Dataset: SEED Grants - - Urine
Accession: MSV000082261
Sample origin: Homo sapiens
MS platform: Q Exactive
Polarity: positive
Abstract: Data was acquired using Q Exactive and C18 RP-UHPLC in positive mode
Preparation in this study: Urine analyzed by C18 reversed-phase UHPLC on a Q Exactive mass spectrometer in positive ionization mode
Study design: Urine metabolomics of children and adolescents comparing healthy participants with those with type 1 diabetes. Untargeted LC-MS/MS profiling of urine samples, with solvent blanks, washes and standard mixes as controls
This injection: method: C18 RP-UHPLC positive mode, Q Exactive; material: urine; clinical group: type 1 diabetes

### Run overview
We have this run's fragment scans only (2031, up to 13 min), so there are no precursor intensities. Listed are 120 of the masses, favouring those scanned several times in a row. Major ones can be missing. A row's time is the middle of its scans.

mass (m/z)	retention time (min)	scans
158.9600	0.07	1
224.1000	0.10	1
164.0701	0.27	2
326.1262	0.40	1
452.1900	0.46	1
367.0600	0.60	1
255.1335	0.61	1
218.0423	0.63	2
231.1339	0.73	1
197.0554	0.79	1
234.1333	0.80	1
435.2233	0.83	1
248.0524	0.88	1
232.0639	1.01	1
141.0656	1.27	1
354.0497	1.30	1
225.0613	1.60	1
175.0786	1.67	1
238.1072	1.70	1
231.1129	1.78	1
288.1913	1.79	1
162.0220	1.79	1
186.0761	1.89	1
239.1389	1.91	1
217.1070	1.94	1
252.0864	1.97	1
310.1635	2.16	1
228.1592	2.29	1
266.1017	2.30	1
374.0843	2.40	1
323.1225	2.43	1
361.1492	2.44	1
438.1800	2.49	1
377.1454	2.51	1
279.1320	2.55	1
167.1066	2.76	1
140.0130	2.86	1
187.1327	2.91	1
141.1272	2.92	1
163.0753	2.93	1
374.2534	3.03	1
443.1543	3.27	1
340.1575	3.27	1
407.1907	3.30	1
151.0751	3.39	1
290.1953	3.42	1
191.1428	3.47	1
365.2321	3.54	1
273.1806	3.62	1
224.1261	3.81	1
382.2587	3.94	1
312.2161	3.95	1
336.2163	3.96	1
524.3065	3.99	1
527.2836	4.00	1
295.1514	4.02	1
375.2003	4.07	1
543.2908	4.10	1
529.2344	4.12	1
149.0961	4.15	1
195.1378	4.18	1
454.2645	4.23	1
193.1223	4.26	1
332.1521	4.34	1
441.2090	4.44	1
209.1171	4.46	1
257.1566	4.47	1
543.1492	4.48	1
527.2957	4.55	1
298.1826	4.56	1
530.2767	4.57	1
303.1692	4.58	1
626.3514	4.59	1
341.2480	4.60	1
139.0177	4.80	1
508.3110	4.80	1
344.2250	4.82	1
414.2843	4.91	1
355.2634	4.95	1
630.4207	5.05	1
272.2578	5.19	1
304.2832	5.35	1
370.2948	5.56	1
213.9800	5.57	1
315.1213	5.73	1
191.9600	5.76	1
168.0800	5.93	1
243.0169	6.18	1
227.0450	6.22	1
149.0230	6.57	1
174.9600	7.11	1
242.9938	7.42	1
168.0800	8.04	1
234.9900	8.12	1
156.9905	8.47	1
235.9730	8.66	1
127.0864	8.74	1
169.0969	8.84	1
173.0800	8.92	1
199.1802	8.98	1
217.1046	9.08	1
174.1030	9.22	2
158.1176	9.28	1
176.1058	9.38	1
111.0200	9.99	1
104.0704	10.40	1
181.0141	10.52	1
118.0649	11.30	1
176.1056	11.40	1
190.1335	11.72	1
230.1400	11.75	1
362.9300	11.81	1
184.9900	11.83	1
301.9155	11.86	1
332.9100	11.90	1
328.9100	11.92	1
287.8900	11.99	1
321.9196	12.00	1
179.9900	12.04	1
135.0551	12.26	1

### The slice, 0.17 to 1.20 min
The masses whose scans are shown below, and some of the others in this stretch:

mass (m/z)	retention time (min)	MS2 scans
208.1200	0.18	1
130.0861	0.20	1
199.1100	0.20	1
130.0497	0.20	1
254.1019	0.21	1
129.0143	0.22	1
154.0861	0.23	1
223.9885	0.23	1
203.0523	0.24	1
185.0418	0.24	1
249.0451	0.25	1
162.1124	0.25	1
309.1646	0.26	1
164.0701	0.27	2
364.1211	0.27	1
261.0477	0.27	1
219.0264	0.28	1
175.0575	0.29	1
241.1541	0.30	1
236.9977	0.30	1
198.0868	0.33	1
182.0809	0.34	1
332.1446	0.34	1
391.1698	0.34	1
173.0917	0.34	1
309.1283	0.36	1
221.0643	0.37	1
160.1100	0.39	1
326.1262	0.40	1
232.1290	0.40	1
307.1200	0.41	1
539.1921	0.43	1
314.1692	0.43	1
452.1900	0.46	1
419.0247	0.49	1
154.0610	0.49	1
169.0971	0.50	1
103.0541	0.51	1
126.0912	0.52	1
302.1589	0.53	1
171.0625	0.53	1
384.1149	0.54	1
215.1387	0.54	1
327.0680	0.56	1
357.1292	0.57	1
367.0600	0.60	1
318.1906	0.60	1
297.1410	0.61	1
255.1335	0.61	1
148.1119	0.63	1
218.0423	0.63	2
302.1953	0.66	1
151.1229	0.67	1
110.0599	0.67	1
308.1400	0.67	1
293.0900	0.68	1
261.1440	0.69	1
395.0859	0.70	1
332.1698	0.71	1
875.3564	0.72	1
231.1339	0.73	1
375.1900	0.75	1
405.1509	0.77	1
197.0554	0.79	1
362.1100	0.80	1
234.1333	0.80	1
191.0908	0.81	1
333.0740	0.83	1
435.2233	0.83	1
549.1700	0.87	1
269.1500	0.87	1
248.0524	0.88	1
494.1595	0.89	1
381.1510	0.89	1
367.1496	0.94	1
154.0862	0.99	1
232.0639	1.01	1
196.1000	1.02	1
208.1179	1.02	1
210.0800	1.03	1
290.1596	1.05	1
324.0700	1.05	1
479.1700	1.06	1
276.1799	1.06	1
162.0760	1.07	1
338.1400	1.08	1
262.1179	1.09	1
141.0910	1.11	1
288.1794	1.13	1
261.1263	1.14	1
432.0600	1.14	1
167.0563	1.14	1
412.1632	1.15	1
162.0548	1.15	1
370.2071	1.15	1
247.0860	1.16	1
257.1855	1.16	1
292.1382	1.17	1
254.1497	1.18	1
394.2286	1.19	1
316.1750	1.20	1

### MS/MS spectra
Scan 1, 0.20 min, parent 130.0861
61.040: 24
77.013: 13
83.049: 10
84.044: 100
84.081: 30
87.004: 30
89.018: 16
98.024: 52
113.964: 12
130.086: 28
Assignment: C6H12NO2+; most likely C6H11NO2 as [M+H]+. No structure assigned.

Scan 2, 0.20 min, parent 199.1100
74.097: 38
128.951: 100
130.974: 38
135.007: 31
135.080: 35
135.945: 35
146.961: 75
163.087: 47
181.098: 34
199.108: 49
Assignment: Small ions: 135.080 C9H11O+, 74.097 C4H12N+. No confident formula. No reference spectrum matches.

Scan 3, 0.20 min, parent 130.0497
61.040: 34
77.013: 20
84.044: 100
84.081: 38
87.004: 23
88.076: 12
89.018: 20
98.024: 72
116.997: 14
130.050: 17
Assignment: C5H8NO3+; most likely C5H7NO3 as [M+H]+. No structure assigned.

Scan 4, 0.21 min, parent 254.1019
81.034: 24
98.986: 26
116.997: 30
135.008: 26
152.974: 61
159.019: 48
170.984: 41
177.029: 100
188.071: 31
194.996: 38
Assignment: Reads as calcium adduct ion (CaC6H20N3O5+). Estimated probability 0.61.

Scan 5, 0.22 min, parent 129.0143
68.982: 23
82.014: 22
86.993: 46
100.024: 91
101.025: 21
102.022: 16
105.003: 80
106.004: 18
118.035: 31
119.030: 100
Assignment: Reads as magnesium adduct ion (MgC2H5N2O3+). Estimated probability 0.80.

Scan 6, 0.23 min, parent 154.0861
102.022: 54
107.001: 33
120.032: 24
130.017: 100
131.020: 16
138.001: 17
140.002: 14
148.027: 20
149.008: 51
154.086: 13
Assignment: Ion formula probably C8H12NO2+. This ion alone may not settle the call. Some main peaks are unassigned, so the spectrum may be mixed.

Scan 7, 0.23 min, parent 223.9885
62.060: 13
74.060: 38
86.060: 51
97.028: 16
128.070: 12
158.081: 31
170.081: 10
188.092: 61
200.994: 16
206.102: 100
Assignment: Likely inorganic or metal-containing ion. This scan alone may not settle the call. Estimated probability 0.64.

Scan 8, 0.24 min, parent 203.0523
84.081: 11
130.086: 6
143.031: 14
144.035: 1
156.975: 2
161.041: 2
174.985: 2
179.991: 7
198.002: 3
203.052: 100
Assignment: Precursor loses C2H4O2 to 143.031. No confident formula. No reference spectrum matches.

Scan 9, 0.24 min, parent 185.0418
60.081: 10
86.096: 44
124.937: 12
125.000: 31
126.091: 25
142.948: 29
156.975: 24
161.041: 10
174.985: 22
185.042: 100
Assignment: No confident formula. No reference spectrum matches.

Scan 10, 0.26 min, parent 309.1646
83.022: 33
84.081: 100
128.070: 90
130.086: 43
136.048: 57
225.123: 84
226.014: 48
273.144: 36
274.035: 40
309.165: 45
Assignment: Likely fructosyl-lysine, NC(CCCCNCC(=O)C(O)C(O)C(O)CO)C(=O)O (C12H24N2O7, [M+H]+). Estimated probability 0.76.
Assigned peaks: m/z 84.081 C5H10N+; m/z 128.070 C6H10NO2+; m/z 130.086 C6H12NO2+ (*CCCCC(N)C(=O)O); m/z 225.123 C11H17N2O3+; m/z 273.144 C12H21N2O5+; m/z 309.165 C12H25N2O7+ precursor
Structure candidates for C12H24N2O7 [M+H]+, most likely first: fructosyl-lysine, NC(CCCCNCC(=O)C(O)C(O)C(O)CO)C(=O)O, p=0.76; something else, p=0.24

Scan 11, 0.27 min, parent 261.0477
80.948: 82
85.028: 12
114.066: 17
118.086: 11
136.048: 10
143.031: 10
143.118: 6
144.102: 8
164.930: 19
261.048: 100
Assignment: Small ions: 114.066 C4H8N3O+, 85.028 C4H5O2+. No confident formula. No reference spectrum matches.

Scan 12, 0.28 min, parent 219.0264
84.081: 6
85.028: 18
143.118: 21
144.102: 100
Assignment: Small ions: 85.028 C4H5O2+. No confident formula. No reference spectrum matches.

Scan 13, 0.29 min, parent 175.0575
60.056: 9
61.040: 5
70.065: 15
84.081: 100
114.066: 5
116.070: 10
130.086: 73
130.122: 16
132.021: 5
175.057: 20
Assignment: Small ions: 114.066 C4H8N3O+, 70.065 C4H8N+. No confident formula. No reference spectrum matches.

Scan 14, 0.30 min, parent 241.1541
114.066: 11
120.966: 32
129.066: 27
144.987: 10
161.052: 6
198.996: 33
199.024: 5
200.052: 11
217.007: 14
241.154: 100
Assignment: Ion formula probably C12H21N2O3+. The call may need more than this one scan.

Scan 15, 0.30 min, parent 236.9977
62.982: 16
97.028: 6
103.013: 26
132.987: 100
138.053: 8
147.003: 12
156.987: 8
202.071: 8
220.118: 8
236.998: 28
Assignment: Likely inorganic or metal-containing ion. This scan alone may not settle the call. Estimated probability 0.78.

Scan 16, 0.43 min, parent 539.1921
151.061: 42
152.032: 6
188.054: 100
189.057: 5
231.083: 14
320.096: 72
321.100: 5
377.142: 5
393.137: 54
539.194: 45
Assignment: Ion formula probably C22H31N6O8S+. This ion alone may not settle the call. Estimated probability 0.50.
Assigned peaks: m/z 151.061 C6H7N4O+; m/z 188.054 C5H8N4O4+•; m/z 539.194 C22H31N6O8S+ precursor

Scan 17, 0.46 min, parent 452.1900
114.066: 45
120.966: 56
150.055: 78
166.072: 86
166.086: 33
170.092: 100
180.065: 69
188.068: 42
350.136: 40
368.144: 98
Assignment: Small ions: 170.092 C7H12N3O2+, 166.072 C6H8N5O+, 114.066 C4H8N3O+. Tentative formulas, best first: C21H27N5NaO5+, score 0.21. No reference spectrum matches.

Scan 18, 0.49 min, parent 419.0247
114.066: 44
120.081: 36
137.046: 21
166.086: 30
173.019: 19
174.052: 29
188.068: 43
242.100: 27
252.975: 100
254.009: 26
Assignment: Small ions: 137.046 C5H5N4O+, 120.081 C8H10N+, 114.066 C4H8N3O+. No confident formula. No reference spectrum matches.

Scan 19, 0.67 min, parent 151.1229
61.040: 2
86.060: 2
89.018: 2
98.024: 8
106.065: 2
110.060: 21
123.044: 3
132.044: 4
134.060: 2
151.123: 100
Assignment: Ion formula probably C9H15N2+. The call may need more than this one scan.

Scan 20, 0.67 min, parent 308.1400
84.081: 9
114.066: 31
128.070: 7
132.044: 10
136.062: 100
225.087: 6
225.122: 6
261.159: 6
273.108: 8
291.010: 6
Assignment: Small ions: 136.062 C5H6N5+, 128.070 C6H10NO2+, 114.066 C4H8N3O+, 84.081 C5H10N+. No confident formula. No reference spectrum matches.

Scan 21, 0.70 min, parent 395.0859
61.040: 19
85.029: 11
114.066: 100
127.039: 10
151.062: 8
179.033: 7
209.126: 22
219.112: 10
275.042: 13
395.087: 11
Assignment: Small ions: 151.062 C6H7N4O+, 127.039 C6H7O3+, 114.066 C4H8N3O+, 85.029 C4H5O2+. Tentative formulas, best first: C12H19N4O9S+, score 0.30. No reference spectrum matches.

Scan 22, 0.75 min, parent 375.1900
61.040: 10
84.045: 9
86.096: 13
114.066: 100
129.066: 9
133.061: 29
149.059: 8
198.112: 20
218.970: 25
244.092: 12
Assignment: Small ions: 129.066 C5H9N2O2+, 114.066 C4H8N3O+, 86.096 C5H12N+, 84.045 C4H6NO+. No confident formula. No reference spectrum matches.

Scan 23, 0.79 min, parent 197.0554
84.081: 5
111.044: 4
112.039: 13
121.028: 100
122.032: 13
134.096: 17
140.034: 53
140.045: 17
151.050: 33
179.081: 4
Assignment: Tentatively 2-[(3-hydroxypyridine-2-carbonyl)amino]acetic acid, O=C(O)CNC(=O)c1ncccc1O (C8H8N2O4, [M+H]+). Estimated probability 0.56.
Assigned peaks: m/z 111.044 C6H7O2+; m/z 112.039 C5H6NO2+; m/z 121.028 C7H5O2+; m/z 140.034 C6H6NO3+; m/z 151.050 C7H7N2O2+
Structure candidates for C8H8N2O4 [M+H]+, most likely first: 2-[(3-hydroxypyridine-2-carbonyl)amino]acetic acid, O=C(O)CNC(=O)c1ncccc1O, p=0.56; something else, p=0.44

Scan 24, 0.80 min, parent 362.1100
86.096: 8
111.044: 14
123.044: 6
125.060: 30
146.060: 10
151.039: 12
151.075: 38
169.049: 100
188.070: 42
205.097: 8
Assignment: Small ions: 169.049 C8H9O4+, 125.060 C7H9O2+, 123.044 C7H7O2+, 111.044 C6H7O2+, 86.096 C5H12N+. No confident formula. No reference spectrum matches.

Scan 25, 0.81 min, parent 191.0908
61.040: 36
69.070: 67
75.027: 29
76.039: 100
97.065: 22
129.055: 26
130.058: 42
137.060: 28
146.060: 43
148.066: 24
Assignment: C8H15O5+; most likely C8H14O5 as [M+H]+. No structure assigned. Some main peaks are unassigned, so the spectrum may be mixed.

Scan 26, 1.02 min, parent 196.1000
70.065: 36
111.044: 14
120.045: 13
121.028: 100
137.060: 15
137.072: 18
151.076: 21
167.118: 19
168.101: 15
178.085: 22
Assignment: No confident formula. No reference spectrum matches.

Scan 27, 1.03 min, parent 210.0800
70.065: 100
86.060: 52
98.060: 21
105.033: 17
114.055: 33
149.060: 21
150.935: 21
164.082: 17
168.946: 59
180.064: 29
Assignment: Small ions: 86.060 C4H8NO+, 70.065 C4H8N+. No confident formula. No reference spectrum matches.

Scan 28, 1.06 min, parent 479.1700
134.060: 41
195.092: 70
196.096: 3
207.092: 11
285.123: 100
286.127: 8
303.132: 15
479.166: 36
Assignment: No confident formula. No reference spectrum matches.

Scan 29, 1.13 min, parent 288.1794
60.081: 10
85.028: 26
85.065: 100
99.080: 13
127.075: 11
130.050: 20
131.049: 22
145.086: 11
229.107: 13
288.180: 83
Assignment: C14H26NO5+; most likely C14H25NO5 as [M+H]+. No structure assigned. Estimated probability 0.88.
Assigned peaks: m/z 60.081 C3H10N+; m/z 85.028 C4H5O2+; m/z 85.065 C5H9O+; m/z 99.080 C6H11O+; m/z 127.075 C7H11O2+; m/z 130.050 C5H8NO3+; m/z 131.049 C9H7O+; m/z 145.086 C7H13O3+; m/z 229.107 C11H17O5+; m/z 288.180 C14H26NO5+ precursor
Structure candidates for C14H25NO5 [M+H]+, most likely first: C[N+](C)(C)CC(CC(=O)[O-])OC(=O)CC1CCCCO1 (in silico), p=0.09; something else, p=0.91

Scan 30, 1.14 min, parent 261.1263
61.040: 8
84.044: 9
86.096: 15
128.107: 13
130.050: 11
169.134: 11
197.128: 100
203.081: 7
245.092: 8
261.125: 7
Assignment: C11H21N2O3S+; most likely C11H20N2O3S as [M+H]+. No structure assigned. Estimated probability 0.73.
Assigned peaks: m/z 84.044 C4H6NO+; m/z 86.096 C5H12N+; m/z 128.107 C7H14NO+; m/z 130.050 C5H8NO3+; m/z 169.134 C9H17N2O+; m/z 197.128 C10H17N2O2+; m/z 261.125 C11H21N2O3S+ precursor

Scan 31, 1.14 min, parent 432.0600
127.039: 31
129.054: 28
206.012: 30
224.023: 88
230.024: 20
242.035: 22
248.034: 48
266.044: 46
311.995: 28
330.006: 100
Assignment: Small ions: 129.054 C6H9O3+, 127.039 C6H7O3+. No confident formula. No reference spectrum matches.

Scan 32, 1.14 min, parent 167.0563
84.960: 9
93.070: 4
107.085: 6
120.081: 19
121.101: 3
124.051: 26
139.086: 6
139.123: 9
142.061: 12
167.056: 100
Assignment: C6H7N4O2+; most likely C6H6N4O2 as [M+H]+. No structure assigned.

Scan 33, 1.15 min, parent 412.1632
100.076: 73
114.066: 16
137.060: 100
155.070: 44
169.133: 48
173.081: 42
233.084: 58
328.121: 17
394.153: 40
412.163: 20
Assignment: Precursor loses H2O to 394.153. Small ions: 173.081 C8H13O4+, 169.133 C9H17N2O+, 155.070 C8H11O3+, 114.066 C4H8N3O+, 100.076 C5H10NO+. Tentative formulas, best first: C19H27ClN3O5+, score 0.33. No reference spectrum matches.

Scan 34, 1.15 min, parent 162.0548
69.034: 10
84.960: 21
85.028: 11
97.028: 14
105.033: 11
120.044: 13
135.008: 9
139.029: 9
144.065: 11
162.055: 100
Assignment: Ion formula probably C9H8NO2+.

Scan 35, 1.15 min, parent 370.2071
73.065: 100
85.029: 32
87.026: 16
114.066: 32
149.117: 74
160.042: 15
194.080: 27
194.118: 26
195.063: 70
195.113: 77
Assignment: Small ions: 149.117 C7H17O3+, 114.066 C4H8N3O+, 85.029 C4H5O2+, 73.065 C4H9O+. No confident formula. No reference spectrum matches.

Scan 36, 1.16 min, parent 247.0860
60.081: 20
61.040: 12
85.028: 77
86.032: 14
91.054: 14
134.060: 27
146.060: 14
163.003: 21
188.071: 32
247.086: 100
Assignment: Ion formula probably C16H11N2O+. This ion alone may not settle the call.

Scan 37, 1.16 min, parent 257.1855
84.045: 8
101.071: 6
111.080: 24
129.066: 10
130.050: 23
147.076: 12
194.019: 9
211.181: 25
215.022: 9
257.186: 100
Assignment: C13H25N2O3+; most likely C13H24N2O3 as [M+H]+. No structure assigned. Estimated probability 0.78.
Assigned peaks: m/z 84.045 C4H6NO+; m/z 101.071 C4H9N2O+; m/z 111.080 C7H11O+; m/z 129.066 C5H9N2O2+; m/z 130.050 C5H8NO3+; m/z 147.076 C5H11N2O3+; m/z 211.181 C12H23N2O+; m/z 257.186 C13H25N2O3+ precursor
Structure candidates for C13H24N2O3 [M+H]+, most likely first: 2-amino-6-(cyclohexanecarbonylamino)hexanoic acid, NC(CCCCNC(=O)C1CCCCC1)C(=O)O, p=0.15; CCCCC=CC(=O)NC(CCCCN)C(=O)O (in silico), p=0.10; something else, p=0.75

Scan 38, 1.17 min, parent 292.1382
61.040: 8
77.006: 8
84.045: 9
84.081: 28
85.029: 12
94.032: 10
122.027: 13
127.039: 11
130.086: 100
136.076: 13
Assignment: Ion formula probably C12H22NO7+. Estimated probability 0.77.
Assigned peaks: m/z 84.045 C4H6NO+; m/z 84.081 C5H10N+; m/z 85.029 C4H5O2+; m/z 127.039 C6H7O3+; m/z 130.086 C6H12NO2+; m/z 136.076 C8H10NO+

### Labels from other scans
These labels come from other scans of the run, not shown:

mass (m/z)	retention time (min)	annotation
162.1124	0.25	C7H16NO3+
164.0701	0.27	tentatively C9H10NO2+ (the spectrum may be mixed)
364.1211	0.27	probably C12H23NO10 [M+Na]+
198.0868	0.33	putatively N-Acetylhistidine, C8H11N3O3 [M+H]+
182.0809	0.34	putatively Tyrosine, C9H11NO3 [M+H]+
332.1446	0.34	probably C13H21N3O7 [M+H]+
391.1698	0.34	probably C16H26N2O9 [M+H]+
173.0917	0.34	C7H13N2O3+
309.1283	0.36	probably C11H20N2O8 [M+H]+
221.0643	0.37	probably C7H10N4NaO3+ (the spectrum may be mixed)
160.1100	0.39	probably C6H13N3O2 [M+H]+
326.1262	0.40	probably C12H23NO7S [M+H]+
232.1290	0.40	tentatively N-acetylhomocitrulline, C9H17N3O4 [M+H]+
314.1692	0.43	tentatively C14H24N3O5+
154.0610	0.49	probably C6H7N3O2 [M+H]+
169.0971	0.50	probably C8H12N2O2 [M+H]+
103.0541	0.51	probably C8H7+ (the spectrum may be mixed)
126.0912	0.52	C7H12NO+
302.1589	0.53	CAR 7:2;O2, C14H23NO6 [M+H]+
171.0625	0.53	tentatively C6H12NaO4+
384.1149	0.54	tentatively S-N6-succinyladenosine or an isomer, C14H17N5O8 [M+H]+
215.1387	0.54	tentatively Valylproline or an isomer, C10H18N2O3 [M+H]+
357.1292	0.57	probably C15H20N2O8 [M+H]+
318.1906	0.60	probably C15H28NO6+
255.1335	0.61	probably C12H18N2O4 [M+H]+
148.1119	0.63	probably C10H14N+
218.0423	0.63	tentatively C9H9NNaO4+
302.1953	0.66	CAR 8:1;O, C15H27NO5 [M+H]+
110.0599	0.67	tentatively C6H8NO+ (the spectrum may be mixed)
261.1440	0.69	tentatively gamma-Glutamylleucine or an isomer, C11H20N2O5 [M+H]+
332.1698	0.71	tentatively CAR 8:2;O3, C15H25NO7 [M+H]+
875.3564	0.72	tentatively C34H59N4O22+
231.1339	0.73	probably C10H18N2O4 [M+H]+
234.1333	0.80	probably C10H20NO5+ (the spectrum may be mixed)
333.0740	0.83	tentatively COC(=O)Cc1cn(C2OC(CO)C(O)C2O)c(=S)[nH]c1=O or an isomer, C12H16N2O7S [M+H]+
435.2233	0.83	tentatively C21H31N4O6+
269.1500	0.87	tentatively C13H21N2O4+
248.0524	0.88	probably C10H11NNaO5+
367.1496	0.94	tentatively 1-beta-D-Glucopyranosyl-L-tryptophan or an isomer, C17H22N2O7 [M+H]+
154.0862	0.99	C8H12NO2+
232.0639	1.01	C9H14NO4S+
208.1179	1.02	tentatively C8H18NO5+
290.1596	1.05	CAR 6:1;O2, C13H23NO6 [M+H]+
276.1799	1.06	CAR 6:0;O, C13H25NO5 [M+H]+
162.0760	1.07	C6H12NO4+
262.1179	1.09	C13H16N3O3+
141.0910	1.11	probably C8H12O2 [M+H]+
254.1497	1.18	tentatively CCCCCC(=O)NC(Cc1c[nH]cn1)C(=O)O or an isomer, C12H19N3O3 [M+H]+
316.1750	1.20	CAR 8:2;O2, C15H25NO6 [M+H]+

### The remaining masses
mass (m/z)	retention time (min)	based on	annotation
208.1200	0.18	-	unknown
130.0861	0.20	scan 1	probably C6H11NO2 [M+H]+
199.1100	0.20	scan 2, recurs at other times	unknown (perhaps background, or a peak's tail)
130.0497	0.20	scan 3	probably C5H7NO3 [M+H]+
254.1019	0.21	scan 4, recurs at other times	probably a calcium adduct ion (perhaps background, or a peak's tail)
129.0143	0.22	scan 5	probably a magnesium adduct ion
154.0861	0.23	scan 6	tentatively C8H12NO2+ (the spectrum may be mixed)
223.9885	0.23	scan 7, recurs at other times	probably an inorganic or metal-containing ion (perhaps background, or a peak's tail)
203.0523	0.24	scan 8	unknown
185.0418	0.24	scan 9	unknown
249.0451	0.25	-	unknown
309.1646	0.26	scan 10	likely fructosyl-lysine, C12H24N2O7 [M+H]+
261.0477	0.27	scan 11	unknown
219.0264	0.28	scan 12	unknown
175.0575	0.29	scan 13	unknown
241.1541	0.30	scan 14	tentatively C12H21N2O3+
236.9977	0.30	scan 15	probably an inorganic or metal-containing ion
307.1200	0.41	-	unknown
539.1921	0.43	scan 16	tentatively C22H31N6O8S+
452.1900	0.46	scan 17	unknown
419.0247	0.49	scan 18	unknown
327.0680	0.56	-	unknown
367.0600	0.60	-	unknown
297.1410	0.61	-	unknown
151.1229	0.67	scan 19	tentatively C9H15N2+
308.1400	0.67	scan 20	unknown
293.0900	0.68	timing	probably [M+K]+ of the molecule that gives 255.1335 (C12H18N2O4)
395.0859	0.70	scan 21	unknown
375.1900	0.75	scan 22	unknown
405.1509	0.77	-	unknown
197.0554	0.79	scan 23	tentatively 2-[(3-hydroxypyridine-2-carbonyl)amino]acetic acid, C8H8N2O4 [M+H]+
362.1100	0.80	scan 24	unknown
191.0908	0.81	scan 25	probably C8H14O5 [M+H]+ (the spectrum may be mixed)
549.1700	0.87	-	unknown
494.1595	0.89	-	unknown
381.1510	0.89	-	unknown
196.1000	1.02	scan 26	unknown
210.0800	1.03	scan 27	unknown
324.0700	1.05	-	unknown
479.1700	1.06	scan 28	unknown
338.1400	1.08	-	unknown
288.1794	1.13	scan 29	probably C14H25NO5 [M+H]+
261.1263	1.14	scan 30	probably C11H20N2O3S [M+H]+
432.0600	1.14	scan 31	unknown
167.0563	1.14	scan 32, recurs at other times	probably C6H6N4O2 [M+H]+ (perhaps background, or a peak's tail)
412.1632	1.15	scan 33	unknown
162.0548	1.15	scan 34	tentatively C9H8NO2+
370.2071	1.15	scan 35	unknown
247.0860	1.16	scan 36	tentatively C16H11N2O+
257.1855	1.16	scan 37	probably C13H24N2O3 [M+H]+
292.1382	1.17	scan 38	tentatively C12H22NO7+
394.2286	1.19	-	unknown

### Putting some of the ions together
- At 0.61 min, 2 masses probably come from one molecule, C12H18N2O4: 255.1335 [M+H]+ and 293.0900 [M+K]+.